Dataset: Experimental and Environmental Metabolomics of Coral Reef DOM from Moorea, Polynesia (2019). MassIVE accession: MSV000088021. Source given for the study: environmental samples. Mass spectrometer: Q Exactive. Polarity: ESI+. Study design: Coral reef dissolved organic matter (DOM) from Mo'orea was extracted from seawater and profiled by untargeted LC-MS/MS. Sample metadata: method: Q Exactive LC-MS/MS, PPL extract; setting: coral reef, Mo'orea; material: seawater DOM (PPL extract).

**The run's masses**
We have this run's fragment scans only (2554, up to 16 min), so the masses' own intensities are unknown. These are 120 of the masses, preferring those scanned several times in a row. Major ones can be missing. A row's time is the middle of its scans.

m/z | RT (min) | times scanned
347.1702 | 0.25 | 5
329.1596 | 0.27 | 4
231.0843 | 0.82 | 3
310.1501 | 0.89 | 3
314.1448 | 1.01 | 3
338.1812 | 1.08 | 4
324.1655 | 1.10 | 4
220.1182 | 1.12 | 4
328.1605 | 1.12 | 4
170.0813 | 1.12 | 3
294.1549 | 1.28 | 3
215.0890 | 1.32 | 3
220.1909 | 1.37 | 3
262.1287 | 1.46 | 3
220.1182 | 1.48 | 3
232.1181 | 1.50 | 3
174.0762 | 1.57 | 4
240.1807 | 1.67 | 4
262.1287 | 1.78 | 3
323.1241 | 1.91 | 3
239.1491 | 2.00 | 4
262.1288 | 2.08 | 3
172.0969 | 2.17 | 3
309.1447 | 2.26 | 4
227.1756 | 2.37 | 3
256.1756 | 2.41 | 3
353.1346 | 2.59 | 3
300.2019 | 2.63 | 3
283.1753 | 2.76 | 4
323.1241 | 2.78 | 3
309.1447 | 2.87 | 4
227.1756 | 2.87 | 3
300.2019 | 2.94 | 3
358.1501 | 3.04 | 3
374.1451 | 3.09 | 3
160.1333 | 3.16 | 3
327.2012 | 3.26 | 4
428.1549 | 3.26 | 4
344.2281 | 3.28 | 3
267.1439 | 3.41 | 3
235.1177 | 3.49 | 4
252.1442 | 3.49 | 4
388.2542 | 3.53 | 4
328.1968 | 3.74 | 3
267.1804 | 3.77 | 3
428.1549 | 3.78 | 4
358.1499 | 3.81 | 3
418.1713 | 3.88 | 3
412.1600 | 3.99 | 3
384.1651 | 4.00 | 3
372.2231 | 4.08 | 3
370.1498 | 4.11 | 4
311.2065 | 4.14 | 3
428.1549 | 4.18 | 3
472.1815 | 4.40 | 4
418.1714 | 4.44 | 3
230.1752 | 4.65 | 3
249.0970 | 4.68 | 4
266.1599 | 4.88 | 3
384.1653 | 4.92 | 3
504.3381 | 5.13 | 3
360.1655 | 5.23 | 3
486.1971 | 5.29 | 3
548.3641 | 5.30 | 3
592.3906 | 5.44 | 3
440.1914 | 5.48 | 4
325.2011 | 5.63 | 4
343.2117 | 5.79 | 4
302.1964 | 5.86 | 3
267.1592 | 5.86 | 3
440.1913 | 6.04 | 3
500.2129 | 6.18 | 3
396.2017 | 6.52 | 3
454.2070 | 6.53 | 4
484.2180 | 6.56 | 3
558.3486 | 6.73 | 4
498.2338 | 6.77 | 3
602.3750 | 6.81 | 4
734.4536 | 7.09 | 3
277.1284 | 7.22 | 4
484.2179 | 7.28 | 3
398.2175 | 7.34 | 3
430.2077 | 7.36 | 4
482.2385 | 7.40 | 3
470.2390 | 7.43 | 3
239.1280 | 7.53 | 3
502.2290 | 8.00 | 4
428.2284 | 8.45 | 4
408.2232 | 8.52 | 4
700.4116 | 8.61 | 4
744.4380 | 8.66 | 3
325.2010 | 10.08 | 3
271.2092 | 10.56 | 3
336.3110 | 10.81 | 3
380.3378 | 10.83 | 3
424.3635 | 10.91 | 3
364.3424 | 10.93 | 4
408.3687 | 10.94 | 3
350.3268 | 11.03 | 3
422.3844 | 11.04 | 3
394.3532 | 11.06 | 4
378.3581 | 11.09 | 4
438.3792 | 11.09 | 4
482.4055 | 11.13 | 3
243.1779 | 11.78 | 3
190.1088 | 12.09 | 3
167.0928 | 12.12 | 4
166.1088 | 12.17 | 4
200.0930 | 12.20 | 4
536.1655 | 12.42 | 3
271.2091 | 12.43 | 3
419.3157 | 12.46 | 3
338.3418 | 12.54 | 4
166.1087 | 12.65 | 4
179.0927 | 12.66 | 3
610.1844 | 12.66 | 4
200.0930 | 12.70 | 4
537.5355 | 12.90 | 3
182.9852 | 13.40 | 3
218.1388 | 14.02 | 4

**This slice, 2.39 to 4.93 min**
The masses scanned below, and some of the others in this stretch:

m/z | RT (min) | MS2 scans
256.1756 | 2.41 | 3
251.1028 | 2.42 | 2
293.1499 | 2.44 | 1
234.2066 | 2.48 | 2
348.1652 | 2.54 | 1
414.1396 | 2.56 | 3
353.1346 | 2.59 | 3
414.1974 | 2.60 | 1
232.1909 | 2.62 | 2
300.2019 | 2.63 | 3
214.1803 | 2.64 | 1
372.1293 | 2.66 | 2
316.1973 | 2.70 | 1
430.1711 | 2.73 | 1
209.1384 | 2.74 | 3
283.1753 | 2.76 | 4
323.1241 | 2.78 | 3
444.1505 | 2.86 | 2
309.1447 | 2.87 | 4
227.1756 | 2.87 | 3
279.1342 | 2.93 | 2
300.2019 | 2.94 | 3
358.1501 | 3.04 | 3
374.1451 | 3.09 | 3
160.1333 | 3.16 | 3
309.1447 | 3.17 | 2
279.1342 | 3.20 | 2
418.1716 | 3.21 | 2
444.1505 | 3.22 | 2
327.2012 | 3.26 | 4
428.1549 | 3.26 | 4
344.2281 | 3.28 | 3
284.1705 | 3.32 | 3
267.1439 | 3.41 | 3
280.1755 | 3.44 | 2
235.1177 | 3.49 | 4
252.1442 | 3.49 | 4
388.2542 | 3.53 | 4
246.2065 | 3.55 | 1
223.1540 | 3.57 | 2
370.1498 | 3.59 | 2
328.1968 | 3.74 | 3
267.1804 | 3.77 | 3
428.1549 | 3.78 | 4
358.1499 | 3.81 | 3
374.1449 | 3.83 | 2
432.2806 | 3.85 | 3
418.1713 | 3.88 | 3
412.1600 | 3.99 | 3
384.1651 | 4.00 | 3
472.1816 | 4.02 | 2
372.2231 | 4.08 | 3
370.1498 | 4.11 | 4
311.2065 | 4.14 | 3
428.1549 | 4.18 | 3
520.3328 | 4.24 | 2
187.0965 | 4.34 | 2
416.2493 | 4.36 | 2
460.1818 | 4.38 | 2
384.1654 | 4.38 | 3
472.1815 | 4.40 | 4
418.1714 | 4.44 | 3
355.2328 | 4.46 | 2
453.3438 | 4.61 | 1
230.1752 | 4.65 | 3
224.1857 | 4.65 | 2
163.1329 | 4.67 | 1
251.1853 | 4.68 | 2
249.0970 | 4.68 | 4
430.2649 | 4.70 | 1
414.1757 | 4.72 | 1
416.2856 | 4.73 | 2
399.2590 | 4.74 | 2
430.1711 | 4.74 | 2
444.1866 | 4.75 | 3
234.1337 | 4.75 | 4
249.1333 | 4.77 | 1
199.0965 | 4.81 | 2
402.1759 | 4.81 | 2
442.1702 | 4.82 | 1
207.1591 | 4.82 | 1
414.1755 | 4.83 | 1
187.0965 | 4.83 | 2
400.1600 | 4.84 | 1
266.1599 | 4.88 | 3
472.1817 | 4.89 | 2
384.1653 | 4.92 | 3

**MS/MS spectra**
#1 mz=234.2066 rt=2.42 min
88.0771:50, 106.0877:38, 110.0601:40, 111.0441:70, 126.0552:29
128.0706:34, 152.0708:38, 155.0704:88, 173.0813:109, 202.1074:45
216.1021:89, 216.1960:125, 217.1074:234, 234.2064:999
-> Ion formula probably C12H28NO3+. A better scan would help confirm this.

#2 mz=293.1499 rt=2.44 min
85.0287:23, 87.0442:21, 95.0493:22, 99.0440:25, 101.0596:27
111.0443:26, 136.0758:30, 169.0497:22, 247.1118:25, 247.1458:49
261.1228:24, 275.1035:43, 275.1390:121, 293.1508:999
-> Ion formula probably C15H21N2O4+.
Fragment ions: 293.1508: C15H21N2O4+ precursor | 275.1390: C15H19N2O3+ loss of H2O | 261.1228: C14H17N2O3+ loss of CH4O | 169.0497: C8H9O4+ loss of C7H12N2 | 136.0758: C8H10NO+ loss of C7H11NO3 | 111.0443: C6H7O2+ loss of C9H14N2O2 | 101.0596: C5H9O2+ loss of C10H12N2O2 | 99.0440: C5H7O2+ loss of C10H14N2O2 | 95.0493: C6H7O+ loss of C9H14N2O3 | 87.0442: C4H7O2+ | 85.0287: C4H5O2+

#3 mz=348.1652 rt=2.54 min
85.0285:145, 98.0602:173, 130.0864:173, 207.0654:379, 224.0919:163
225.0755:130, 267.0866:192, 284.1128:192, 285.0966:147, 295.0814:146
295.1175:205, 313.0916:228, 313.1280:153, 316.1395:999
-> Ion C15H26NO8+, likely [M+H]+ of C15H25NO8; structure open.
Fragment ions: 316.1395: C14H22NO7+ loss of CH4O | 313.1280: C15H21O7+ loss of H2O + NH3 | 295.1175: C15H19O6+ loss of 2 H2O + NH3 | 285.0966: C13H17O7+ | 284.1128: C13H18NO6+ | 267.0866: C13H15O6+ | 130.0864: C6H12NO2+ | 98.0602: C5H8NO+ | 85.0285: C4H5O2+

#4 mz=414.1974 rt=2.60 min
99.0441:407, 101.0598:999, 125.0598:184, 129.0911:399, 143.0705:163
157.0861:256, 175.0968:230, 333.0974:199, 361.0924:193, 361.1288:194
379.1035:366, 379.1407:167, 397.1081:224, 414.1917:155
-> Ion formula probably C16H32NO11+.
Fragment ions: 175.0968: C8H15O4+ | 157.0861: C8H13O3+ | 143.0705: C7H11O3+ | 129.0911: C7H13O2+ | 125.0598: C7H9O2+ | 101.0598: C5H9O2+ | 99.0441: C5H7O2+

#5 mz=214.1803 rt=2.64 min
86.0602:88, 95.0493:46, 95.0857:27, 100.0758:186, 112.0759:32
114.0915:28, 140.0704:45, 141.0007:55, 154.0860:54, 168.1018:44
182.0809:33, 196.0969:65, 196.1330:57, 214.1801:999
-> Ion C12H24NO2+, likely [M+H]+ of C12H23NO2; structure open.

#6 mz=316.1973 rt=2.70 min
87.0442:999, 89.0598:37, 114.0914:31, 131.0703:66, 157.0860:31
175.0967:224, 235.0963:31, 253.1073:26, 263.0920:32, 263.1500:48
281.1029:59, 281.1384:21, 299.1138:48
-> Ion formula probably C12H30NO8+.
Fragment ions: 263.1500: C12H23O6+ loss of 2 H2O + NH3 | 131.0703: C6H11O3+ | 87.0442: C4H7O2+

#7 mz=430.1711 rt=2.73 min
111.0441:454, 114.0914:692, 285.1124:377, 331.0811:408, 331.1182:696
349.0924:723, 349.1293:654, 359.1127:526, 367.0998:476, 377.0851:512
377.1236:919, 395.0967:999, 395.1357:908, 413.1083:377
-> The ion is C19H28NO10+.
Fragment ions: 377.1236: C19H21O8+ loss of 2 H2O + NH3 | 359.1127: C19H19O7+ | 349.1293: C18H21O7+ | 349.0924: C17H17O8+ | 331.1182: C18H19O6+ | 331.0811: C17H15O7+ | 285.1124: C17H17O4+ | 111.0441: C6H7O2+

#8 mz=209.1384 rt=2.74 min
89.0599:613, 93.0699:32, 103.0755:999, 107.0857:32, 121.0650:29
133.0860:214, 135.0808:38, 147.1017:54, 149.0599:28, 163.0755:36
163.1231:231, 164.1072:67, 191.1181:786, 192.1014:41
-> Fragments with one fitting formula: 164.1072 C10H14NO+, 163.1231 C10H15N2+, 147.1017 C7H15O3+, 133.0860 C6H13O3+, 103.0755 C5H11O2+, 89.0599 C4H9O2+.

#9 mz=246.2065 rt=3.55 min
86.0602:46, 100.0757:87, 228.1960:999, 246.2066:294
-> Ion C13H28NO3+, likely [M+H]+ of C13H27NO3; structure open.
Fragment ions: 246.2066: C13H28NO3+ precursor | 228.1960: C13H26NO2+ loss of H2O | 100.0757: C5H10NO+ loss of C8H18O2 | 86.0602: C4H8NO+ loss of C9H20O2

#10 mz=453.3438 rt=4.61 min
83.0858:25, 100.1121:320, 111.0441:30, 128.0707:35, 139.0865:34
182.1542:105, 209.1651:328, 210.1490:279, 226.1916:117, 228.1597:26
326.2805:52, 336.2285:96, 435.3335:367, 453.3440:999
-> The ion is C24H45N4O4+.
Fragment ions: 453.3440: C24H45N4O4+ precursor | 435.3335: C24H43N4O3+ loss of H2O | 336.2285: C18H30N3O3+ loss of C6H15NO | 326.2805: C18H36N3O2+ loss of C6H9NO2 | 228.1597: C12H22NO3+ | 226.1916: C12H24N3O+ | 210.1490: C12H20NO2+ | 209.1651: C12H21N2O+ | 182.1542: C11H20NO+ | 139.0865: C7H11N2O+ | 128.0707: C6H10NO2+ | 111.0441: C6H7O2+ | 100.1121: C6H14N+ | 83.0858: C6H11+

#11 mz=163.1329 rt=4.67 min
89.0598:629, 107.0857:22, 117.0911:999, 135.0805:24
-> Ion C8H19O3+, likely [M+H]+ of C8H18O3; structure open.
Structure candidates for C8H18O3 [M+H]+, most likely first: Diethylene glycol diethyl ether, CCOCCOCCOCC, p=0.31 | 2,2-diethoxy-1-methoxypropane, CCOC(C)(COC)OCC, p=0.12 | 1,1,2-triethoxyethane, CCOCC(OCC)OCC, p=0.05 | 1,1-diethoxy-3-methoxypropane, CCOC(CCOC)OCC, p=0.03 | 1,1-diethoxy-2-methoxypropane, CCOC(OCC)C(C)OC, p=0.03 | not listed, p=0.46
Fragment ions: 117.0911: C6H13O2+ loss of C2H6O | 89.0598: C4H9O2+ loss of C4H10O

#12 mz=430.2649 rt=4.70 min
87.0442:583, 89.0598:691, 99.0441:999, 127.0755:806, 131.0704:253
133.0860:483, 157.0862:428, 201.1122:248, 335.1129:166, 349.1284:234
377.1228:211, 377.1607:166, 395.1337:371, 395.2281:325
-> Ion C18H40NO10+, likely [M+NH4]+ of C18H36O10; structure open.
Structure candidates for C18H36O10 [M+NH4]+, most likely first: COC(=O)CCOCCOCCOCCOCCOCCOCCOCCO, p=0.25 | not listed, p=0.75
Fragment ions: 395.2281: C18H35O9+ loss of H2O + NH3 | 201.1122: C10H17O4+ | 157.0862: C8H13O3+ | 133.0860: C6H13O3+ | 131.0704: C6H11O3+ | 127.0755: C7H11O2+ | 99.0441: C5H7O2+ | 89.0598: C4H9O2+ | 87.0442: C4H7O2+

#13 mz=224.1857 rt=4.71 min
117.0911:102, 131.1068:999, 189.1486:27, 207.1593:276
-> Ion C10H26NO4+, likely [M+NH4]+ of C10H22O4; structure open. Class: Organooxygen compounds.
Structure candidates for C10H22O4 [M+NH4]+, most likely first: COCC(C)OCC(C)OCC(C)O, p=0.08 | 3-[3-(3-methoxypropoxy)propoxy]propan-1-ol, COCCCOCCCOCCCO, p=0.07 | 1-[1-(2-methoxypropoxy)propan-2-yloxy]propan-2-ol, COC(C)COCC(C)OCC(C)O, p=0.07 | 1-[2-(2-methoxypropoxy)propoxy]propan-2-ol, COC(C)COC(C)COCC(C)O, p=0.03 | not listed, p=0.75
Fragment ions: 207.1593: C10H23O4+ loss of NH3 | 131.1068: C7H15O2+ | 117.0911: C6H13O2+

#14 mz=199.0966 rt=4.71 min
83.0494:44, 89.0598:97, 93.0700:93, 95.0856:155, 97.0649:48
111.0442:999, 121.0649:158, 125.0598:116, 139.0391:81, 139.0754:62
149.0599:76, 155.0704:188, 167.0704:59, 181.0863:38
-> The ion is C10H15O4+.
Fragment ions: 167.0704: C9H11O3+ loss of CH4O | 155.0704: C8H11O3+ loss of C2H4O | 149.0599: C9H9O2+ | 139.0754: C8H11O2+ loss of C2H4O2 | 139.0391: C7H7O3+ loss of C3H8O | 125.0598: C7H9O2+ loss of C3H6O2 | 121.0649: C8H9O+ loss of C2H6O3 | 111.0442: C6H7O2+ loss of C4H8O2 | 97.0649: C6H9O+ loss of C4H6O3 | 95.0856: C7H11+ loss of C3H4O4 | 93.0700: C7H9+ loss of C3H6O4 | 89.0598: C4H9O2+ loss of C6H6O2 | 83.0494: C5H7O+ loss of C5H8O3

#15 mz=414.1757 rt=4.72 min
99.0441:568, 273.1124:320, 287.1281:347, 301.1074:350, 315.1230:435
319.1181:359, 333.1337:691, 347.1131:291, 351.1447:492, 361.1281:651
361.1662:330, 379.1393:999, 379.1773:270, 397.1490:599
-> Ion C19H28NO9+, likely [M+NH4]+ of C19H24O9; structure open.
Fragment ions: 397.1490: C19H25O9+ loss of NH3 | 379.1393: C19H23O8+ loss of H2O + NH3 | 361.1281: C19H21O7+ loss of 2 H2O + NH3 | 351.1447: C18H23O7+ loss of CH5NO2 | 347.1131: C18H19O7+ | 333.1337: C18H21O6+ | 319.1181: C17H19O6+ | 315.1230: C18H19O5+ | 301.1074: C17H17O5+ | 287.1281: C17H19O4+ | 273.1124: C16H17O4+ | 99.0441: C5H7O2+

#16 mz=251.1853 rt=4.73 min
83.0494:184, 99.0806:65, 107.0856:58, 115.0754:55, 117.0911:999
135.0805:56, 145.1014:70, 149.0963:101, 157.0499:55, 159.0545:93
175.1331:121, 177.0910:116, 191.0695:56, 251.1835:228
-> Ion C12H27O5+, likely [M+H]+ of C12H26O5; structure open. Class: Organooxygen compounds.
Fragment ions: 251.1835: C12H27O5+ precursor | 175.1331: C9H19O3+ loss of C3H8O2 | 149.0963: C10H13O+ | 135.0805: C9H11O+ | 117.0911: C6H13O2+ loss of C6H14O3 | 115.0754: C6H11O2+ | 107.0856: C8H11+ | 99.0806: C6H11O+ | 83.0494: C5H7O+

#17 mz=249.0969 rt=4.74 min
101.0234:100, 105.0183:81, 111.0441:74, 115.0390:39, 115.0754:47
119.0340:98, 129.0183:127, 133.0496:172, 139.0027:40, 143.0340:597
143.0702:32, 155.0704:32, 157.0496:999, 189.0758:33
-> Ion C10H17O7+, likely [M+H]+ of C10H16O7; structure open.
Structure candidates for C10H16O7 [M+H]+, most likely first: 5-ethoxy-3-ethoxycarbonyl-3-hydroxy-5-oxopentanoic acid, CCOC(=O)CC(O)(CC(=O)O)C(=O)OCC, p=0.05 | CCOC(=O)CC(O)(CC(=O)OC)C(=O)OC (in silico), p=0.05 | CCOC(=O)C(O)(CC(=O)OC)CC(=O)OC, p=0.04 | not listed, p=0.86
Fragment ions: 157.0496: C7H9O4+ loss of C3H8O3 | 143.0340: C6H7O4+ loss of C4H10O3 | 133.0496: C5H9O4+ loss of C5H8O3 | 129.0183: C5H5O4+ loss of C5H12O3 | 119.0340: C4H7O4+ loss of C6H10O3 | 115.0754: C6H11O2+ loss of C4H6O5 | 111.0441: C6H7O2+ loss of C4H10O5 | 105.0183: C3H5O4+ loss of C7H12O3 | 101.0234: C4H5O3+ loss of C6H12O4

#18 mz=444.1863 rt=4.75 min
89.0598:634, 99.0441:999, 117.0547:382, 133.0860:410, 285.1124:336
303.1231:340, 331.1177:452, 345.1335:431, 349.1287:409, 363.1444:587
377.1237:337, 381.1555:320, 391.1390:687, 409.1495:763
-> Ion C20H30NO10+, likely [M+NH4]+ of C20H26O10; structure open.
Fragment ions: 409.1495: C20H25O9+ loss of H2O + NH3 | 391.1390: C20H23O8+ loss of 2 H2O + NH3 | 381.1555: C19H25O8+ loss of CH5NO2 | 377.1237: C19H21O8+ | 363.1444: C19H23O7+ | 349.1287: C18H21O7+ | 345.1335: C19H21O6+ | 331.1177: C18H19O6+ | 303.1231: C17H19O5+ | 285.1124: C17H17O4+ | 133.0860: C6H13O3+ | 117.0547: C5H9O3+ | 99.0441: C5H7O2+ | 89.0598: C4H9O2+

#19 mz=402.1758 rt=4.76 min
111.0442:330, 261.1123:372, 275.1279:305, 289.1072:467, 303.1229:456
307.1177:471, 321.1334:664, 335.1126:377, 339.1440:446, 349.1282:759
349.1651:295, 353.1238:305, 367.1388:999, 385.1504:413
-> Ion C18H28NO9+, likely [M+NH4]+ of C18H24O9; structure open.
Fragment ions: 385.1504: C18H25O9+ loss of NH3 | 367.1388: C18H23O8+ loss of H2O + NH3 | 353.1238: C17H21O8+ | 349.1282: C18H21O7+ loss of 2 H2O + NH3 | 339.1440: C17H23O7+ loss of CH5NO2 | 335.1126: C17H19O7+ | 321.1334: C17H21O6+ | 307.1177: C16H19O6+ | 303.1229: C17H19O5+ | 289.1072: C16H17O5+ | 275.1279: C16H19O4+ | 261.1123: C15H17O4+ | 111.0442: C6H7O2+

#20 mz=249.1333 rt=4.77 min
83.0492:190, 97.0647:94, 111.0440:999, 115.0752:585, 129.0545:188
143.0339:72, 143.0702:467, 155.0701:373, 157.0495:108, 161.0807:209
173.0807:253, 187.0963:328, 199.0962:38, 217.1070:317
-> Ion C11H21O6+, likely [M+H]+ of C11H20O6; structure open.
Structure candidates for C11H20O6 [M+H]+, most likely first: 6-O-[2-(2-hydroxyethoxy)ethyl] 1-O-methyl hexanedioate, COC(=O)CCCCC(=O)OCCOCCO (in silico), p=0.13 | O=C(O)CCCCCC(=O)OCCOCCO (in silico), p=0.04 | not listed, p=0.83
Fragment ions: 217.1070: C10H17O5+ loss of CH4O | 187.0963: C9H15O4+ loss of C2H6O2 | 173.0807: C8H13O4+ loss of C3H8O2 | 161.0807: C7H13O4+ loss of C4H8O2 | 155.0701: C8H11O3+ | 143.0702: C7H11O3+ loss of C4H10O3 | 129.0545: C6H9O3+ loss of C5H12O3 | 115.0752: C6H11O2+ loss of C5H10O4 | 111.0440: C6H7O2+ | 97.0647: C6H9O+ loss of C5H12O5 | 83.0492: C5H7O+ loss of C6H14O5

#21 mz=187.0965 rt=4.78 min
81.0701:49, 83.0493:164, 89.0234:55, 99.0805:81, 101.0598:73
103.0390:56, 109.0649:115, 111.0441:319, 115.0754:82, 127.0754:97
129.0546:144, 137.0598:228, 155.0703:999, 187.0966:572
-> The ion is C9H15O4+.
Fragment ions: 187.0966: C9H15O4+ precursor | 155.0703: C8H11O3+ loss of CH4O | 137.0598: C8H9O2+ | 129.0546: C6H9O3+ loss of C3H6O | 127.0754: C7H11O2+ loss of C2H4O2 | 115.0754: C6H11O2+ loss of C3H4O2 | 111.0441: C6H7O2+ loss of C3H8O2 | 109.0649: C7H9O+ loss of C2H6O3 | 103.0390: C4H7O3+ loss of C5H8O | 101.0598: C5H9O2+ loss of C4H6O2 | 99.0805: C6H11O+ loss of C3H4O3 | 89.0234: C3H5O3+ loss of C6H10O | 83.0493: C5H7O+ loss of C4H8O3 | 81.0701: C6H9+ loss of C3H6O4

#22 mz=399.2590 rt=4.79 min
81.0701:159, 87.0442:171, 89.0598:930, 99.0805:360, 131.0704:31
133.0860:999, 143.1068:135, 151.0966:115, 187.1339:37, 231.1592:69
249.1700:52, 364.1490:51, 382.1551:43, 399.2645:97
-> The ion is C18H39O9+. Class: Organooxygen compounds.
Fragment ions: 249.1700: C12H25O5+ loss of C6H14O4 | 151.0966: C6H15O4+ | 143.1068: C8H15O2+ | 133.0860: C6H13O3+ | 99.0805: C6H11O+ | 89.0598: C4H9O2+ | 87.0442: C4H7O2+ | 81.0701: C6H9+

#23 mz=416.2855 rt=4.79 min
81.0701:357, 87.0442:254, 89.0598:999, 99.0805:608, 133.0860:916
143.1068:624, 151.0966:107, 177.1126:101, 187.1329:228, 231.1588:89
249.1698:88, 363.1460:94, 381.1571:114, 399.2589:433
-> Ion C18H42NO9+, likely [M+NH4]+ of C18H38O9; structure open.
Fragment ions: 399.2589: C18H39O9+ loss of NH3 | 187.1329: C10H19O3+ | 177.1126: C8H17O4+ | 151.0966: C6H15O4+ | 143.1068: C8H15O2+ | 133.0860: C6H13O3+ | 99.0805: C6H11O+ | 89.0598: C4H9O2+ | 87.0442: C4H7O2+ | 81.0701: C6H9+

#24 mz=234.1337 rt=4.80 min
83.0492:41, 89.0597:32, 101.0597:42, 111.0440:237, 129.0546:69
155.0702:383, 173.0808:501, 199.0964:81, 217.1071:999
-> The ion is C10H20NO5+.
Fragment ions: 217.1071: C10H17O5+ loss of NH3 | 199.0964: C10H15O4+ loss of H2O + NH3 | 173.0808: C8H13O4+ loss of C2H7NO | 155.0702: C8H11O3+ | 129.0546: C6H9O3+ loss of C4H11NO2 | 111.0440: C6H7O2+ | 101.0597: C5H9O2+ loss of C5H11NO3 | 83.0492: C5H7O+ loss of C5H13NO4

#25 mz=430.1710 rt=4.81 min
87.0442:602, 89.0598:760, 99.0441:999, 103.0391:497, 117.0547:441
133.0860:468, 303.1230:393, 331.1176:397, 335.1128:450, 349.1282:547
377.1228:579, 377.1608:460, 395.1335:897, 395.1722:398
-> Ion C19H28NO10+, likely [M+NH4]+ of C19H24O10; structure open.
Fragment ions: 395.1335: C19H23O9+ loss of H2O + NH3 | 377.1228: C19H21O8+ loss of 2 H2O + NH3 | 349.1282: C18H21O7+ | 335.1128: C17H19O7+ | 331.1176: C18H19O6+ | 303.1230: C17H19O5+ | 133.0860: C6H13O3+ | 117.0547: C5H9O3+ | 103.0391: C4H7O3+ | 99.0441: C5H7O2+ | 89.0598: C4H9O2+ | 87.0442: C4H7O2+

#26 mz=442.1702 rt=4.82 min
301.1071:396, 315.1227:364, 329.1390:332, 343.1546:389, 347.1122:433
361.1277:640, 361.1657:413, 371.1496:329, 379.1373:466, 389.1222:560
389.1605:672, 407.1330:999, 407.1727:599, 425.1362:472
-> Ion C20H28NO10+, likely [M+NH4]+ of C20H24O10; structure open.
Fragment ions: 407.1330: C20H23O9+ loss of H2O + NH3 | 389.1222: C20H21O8+ loss of 2 H2O + NH3 | 361.1277: C19H21O7+ | 347.1122: C18H19O7+ | 329.1390: C19H21O5+ | 315.1227: C18H19O5+ | 301.1071: C17H17O5+

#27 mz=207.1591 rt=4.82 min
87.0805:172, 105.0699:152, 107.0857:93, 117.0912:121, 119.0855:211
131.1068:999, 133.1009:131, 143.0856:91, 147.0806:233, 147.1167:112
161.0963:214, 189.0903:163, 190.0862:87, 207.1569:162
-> Ion C10H23O4+, likely [M+H]+ of C10H22O4; structure open. Class: Organooxygen compounds.
Fragment ions: 207.1569: C10H23O4+ precursor | 131.1068: C7H15O2+ loss of C3H8O2 | 119.0855: C9H11+ | 117.0912: C6H13O2+ loss of C4H10O2 | 107.0857: C8H11+ | 105.0699: C8H9+ | 87.0805: C5H11O+ loss of C5H12O3

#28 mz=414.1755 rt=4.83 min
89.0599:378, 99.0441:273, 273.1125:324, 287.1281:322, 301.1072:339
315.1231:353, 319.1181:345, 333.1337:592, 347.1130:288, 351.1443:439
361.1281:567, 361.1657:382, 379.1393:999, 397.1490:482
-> Ion C19H28NO9+, likely [M+NH4]+ of C19H24O9; structure open.
Fragment ions: 397.1490: C19H25O9+ loss of NH3 | 379.1393: C19H23O8+ loss of H2O + NH3 | 361.1281: C19H21O7+ loss of 2 H2O + NH3 | 351.1443: C18H23O7+ loss of CH5NO2 | 347.1130: C18H19O7+ | 333.1337: C18H21O6+ | 319.1181: C17H19O6+ | 315.1231: C18H19O5+ | 301.1072: C17H17O5+ | 287.1281: C17H19O4+ | 273.1125: C16H17O4+ | 99.0441: C5H7O2+ | 89.0599: C4H9O2+

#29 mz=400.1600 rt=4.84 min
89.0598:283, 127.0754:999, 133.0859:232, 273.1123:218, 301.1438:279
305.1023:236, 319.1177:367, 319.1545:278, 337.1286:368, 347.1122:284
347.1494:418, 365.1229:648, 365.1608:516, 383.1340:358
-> Ion C18H26NO9+, likely [M+NH4]+ of C18H22O9; structure open.
Fragment ions: 383.1340: C18H23O9+ loss of NH3 | 365.1229: C18H21O8+ loss of H2O + NH3 | 347.1122: C18H19O7+ loss of 2 H2O + NH3 | 337.1286: C17H21O7+ loss of CH5NO2 | 319.1177: C17H19O6+ | 305.1023: C16H17O6+ | 273.1123: C16H17O4+ | 133.0859: C6H13O3+ | 127.0754: C7H11O2+ | 89.0598: C4H9O2+

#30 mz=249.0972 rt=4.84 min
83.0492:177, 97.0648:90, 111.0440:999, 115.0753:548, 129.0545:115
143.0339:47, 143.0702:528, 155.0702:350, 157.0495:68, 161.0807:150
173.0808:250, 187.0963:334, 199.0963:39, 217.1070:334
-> The ion is C10H17O7+.
Fragment ions: 187.0963: C9H15O4+ loss of CH2O3 | 173.0808: C8H13O4+ loss of C2H4O3 | 161.0807: C7H13O4+ loss of C3H4O3 | 157.0495: C7H9O4+ loss of C3H8O3 | 155.0702: C8H11O3+ loss of C2H6O4 | 143.0702: C7H11O3+ loss of C3H6O4 | 143.0339: C6H7O4+ loss of C4H10O3 | 129.0545: C6H9O3+ loss of C4H8O4 | 115.0753: C6H11O2+ loss of C4H6O5 | 111.0440: C6H7O2+ loss of C4H10O5 | 97.0648: C6H9O+ loss of C4H8O6 | 83.0492: C5H7O+ loss of C5H10O6

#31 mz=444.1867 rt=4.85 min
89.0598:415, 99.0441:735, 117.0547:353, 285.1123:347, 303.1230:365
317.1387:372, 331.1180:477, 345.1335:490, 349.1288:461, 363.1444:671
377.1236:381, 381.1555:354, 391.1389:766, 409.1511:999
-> Ion C20H30NO10+, likely [M+NH4]+ of C20H26O10; structure open.
Fragment ions: 409.1511: C20H25O9+ loss of H2O + NH3 | 391.1389: C20H23O8+ loss of 2 H2O + NH3 | 381.1555: C19H25O8+ loss of CH5NO2 | 377.1236: C19H21O8+ | 363.1444: C19H23O7+ | 349.1288: C18H21O7+ | 345.1335: C19H21O6+ | 331.1180: C18H19O6+ | 317.1387: C18H21O5+ | 303.1230: C17H19O5+ | 285.1123: C17H17O4+ | 117.0547: C5H9O3+ | 99.0441: C5H7O2+ | 89.0598: C4H9O2+

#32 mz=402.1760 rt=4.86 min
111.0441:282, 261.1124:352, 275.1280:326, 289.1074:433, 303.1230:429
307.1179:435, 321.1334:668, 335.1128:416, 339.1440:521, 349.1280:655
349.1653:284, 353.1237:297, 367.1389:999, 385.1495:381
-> Ion C18H28NO9+, likely [M+NH4]+ of C18H24O9; structure open.
Fragment ions: 385.1495: C18H25O9+ loss of NH3 | 367.1389: C18H23O8+ loss of H2O + NH3 | 353.1237: C17H21O8+ | 349.1280: C18H21O7+ loss of 2 H2O + NH3 | 339.1440: C17H23O7+ loss of CH5NO2 | 335.1128: C17H19O7+ | 321.1334: C17H21O6+ | 307.1179: C16H19O6+ | 303.1230: C17H19O5+ | 289.1074: C16H17O5+ | 275.1280: C16H19O4+ | 261.1124: C15H17O4+ | 111.0441: C6H7O2+

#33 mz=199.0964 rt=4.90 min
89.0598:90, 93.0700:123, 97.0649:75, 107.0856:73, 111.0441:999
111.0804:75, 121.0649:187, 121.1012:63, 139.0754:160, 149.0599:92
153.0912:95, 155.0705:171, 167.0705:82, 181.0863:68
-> The ion is C10H15O4+.
Fragment ions: 181.0863: C10H13O3+ loss of H2O | 167.0705: C9H11O3+ loss of CH4O | 155.0705: C8H11O3+ loss of C2H4O | 153.0912: C9H13O2+ loss of CH2O2 | 149.0599: C9H9O2+ | 139.0754: C8H11O2+ loss of C2H4O2 | 121.1012: C9H13+ loss of CH2O4 | 121.0649: C8H9O+ loss of C2H6O3 | 111.0804: C7H11O+ loss of C3H4O3 | 111.0441: C6H7O2+ loss of C4H8O2 | 107.0856: C8H11+ loss of C2H4O4 | 97.0649: C6H9O+ loss of C4H6O3 | 93.0700: C7H9+ loss of C3H6O4 | 89.0598: C4H9O2+ loss of C6H6O2

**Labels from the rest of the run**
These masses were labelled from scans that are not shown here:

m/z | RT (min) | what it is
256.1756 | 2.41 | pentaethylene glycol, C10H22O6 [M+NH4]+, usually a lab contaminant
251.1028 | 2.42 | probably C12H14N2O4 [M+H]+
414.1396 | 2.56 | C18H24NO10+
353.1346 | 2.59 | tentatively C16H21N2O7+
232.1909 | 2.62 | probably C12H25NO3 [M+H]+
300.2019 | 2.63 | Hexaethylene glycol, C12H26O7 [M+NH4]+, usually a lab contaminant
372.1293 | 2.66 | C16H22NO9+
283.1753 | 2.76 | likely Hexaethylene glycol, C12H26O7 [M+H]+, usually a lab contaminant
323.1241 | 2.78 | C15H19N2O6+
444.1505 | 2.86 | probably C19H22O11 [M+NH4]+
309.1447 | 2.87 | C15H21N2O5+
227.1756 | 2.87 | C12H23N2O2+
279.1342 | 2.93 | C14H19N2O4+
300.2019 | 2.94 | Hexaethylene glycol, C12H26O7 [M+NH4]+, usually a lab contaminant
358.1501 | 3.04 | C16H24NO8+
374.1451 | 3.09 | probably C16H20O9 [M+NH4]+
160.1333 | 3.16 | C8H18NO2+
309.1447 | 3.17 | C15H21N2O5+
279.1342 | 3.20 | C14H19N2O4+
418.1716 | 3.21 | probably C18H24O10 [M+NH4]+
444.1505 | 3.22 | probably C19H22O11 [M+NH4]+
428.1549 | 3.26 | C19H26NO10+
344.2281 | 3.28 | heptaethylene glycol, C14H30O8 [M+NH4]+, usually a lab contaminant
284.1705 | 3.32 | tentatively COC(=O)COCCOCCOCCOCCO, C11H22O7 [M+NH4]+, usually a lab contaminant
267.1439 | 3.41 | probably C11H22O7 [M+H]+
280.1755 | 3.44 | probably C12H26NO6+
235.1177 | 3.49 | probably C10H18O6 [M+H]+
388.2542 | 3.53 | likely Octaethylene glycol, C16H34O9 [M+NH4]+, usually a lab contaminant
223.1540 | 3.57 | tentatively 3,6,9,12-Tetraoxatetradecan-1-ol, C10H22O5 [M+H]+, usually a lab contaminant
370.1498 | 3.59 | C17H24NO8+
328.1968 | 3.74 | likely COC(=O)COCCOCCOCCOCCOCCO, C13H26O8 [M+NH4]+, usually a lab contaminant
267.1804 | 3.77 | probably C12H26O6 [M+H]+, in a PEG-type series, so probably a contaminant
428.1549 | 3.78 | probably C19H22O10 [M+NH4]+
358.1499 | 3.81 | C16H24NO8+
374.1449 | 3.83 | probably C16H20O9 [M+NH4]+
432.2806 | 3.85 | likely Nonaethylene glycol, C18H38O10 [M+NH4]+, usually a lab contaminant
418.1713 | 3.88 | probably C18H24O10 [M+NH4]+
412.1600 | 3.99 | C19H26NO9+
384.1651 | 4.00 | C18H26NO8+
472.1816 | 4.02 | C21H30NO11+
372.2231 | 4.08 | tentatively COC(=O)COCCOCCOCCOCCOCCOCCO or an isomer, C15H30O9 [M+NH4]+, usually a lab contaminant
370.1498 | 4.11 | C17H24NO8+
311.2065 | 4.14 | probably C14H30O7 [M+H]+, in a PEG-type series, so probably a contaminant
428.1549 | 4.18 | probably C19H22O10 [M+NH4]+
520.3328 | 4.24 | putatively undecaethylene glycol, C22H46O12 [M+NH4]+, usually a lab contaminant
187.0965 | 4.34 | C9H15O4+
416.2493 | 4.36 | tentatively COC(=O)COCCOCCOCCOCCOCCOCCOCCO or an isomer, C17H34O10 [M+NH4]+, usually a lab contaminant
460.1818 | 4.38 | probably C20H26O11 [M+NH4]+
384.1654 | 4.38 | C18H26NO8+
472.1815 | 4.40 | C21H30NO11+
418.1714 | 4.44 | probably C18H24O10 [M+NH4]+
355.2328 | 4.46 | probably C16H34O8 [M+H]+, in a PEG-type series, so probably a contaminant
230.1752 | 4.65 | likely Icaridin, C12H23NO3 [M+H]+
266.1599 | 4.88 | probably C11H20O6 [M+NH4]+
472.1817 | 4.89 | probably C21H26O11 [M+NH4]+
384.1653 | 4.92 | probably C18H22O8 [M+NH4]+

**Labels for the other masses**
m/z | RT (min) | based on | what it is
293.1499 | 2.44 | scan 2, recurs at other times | tentatively C15H21N2O4+ (perhaps background, or a peak's tail)
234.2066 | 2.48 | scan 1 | tentatively C12H28NO3+
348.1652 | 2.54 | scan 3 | probably C15H25NO8 [M+H]+
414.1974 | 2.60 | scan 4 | tentatively C16H32NO11+
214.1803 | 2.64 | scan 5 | probably C12H23NO2 [M+H]+
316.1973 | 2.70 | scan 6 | tentatively C12H30NO8+
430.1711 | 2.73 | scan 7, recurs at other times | C19H28NO10+ (perhaps background, or a peak's tail)
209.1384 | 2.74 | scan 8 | unlabelled
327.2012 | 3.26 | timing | probably [M+H]+ of the molecule that gives 344.2281 (heptaethylene glycol), usually a lab contaminant
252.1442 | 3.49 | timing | probably [M+NH4]+ of the molecule that gives 235.1177 (C10H18O6)
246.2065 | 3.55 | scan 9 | probably C13H27NO3 [M+H]+
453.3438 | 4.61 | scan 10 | C24H45N4O4+
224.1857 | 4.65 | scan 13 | probably C10H22O4 [M+NH4]+
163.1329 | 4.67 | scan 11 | probably C8H18O3 [M+H]+
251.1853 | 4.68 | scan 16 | probably C12H26O5 [M+H]+
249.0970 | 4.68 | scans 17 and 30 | probably C10H16O7 [M+H]+
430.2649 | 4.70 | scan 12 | probably C18H36O10 [M+NH4]+
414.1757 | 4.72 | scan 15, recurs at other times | probably C19H24O9 [M+NH4]+ (perhaps background, or a peak's tail)
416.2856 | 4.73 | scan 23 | probably C18H38O9 [M+NH4]+, in a PEG-type series, so probably a contaminant
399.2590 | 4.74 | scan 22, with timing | probably [M+H]+ of the molecule that gives 416.2856 (C18H38O9), in a PEG-type series, so probably a contaminant
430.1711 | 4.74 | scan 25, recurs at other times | probably C19H24O10 [M+NH4]+ (perhaps background, or a peak's tail)
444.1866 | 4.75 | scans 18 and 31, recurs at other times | probably C20H26O10 [M+NH4]+ (perhaps background, or a peak's tail)
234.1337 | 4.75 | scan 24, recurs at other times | C10H20NO5+ (perhaps background, or a peak's tail)
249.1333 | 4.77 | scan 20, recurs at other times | probably C11H20O6 [M+H]+ (perhaps background, or a peak's tail)
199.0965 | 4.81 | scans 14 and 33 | C10H15O4+
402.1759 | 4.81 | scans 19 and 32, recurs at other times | probably C18H24O9 [M+NH4]+ (perhaps background, or a peak's tail)
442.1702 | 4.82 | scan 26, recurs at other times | probably C20H24O10 [M+NH4]+ (perhaps background, or a peak's tail)
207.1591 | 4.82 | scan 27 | probably C10H22O4 [M+H]+
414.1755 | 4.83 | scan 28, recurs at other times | probably C19H24O9 [M+NH4]+ (perhaps background, or a peak's tail)
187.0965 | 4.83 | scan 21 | C9H15O4+
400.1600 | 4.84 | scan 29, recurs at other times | probably C18H22O9 [M+NH4]+ (perhaps background, or a peak's tail)

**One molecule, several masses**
- At 3.28 min, 2 masses probably come from one molecule, heptaethylene glycol (C14H30O8), usually a lab contaminant: 344.2281 [M+NH4]+ and 327.2012 [M+H]+.
- At 3.49 min, 2 masses probably come from one molecule, C10H18O6: 235.1177 [M+H]+ and 252.1442 [M+NH4]+.
- At 4.73 min, 2 masses probably come from one molecule, C18H38O9, in a PEG-type series, so probably a contaminant: 416.2856 [M+NH4]+ and 399.2590 [M+H]+.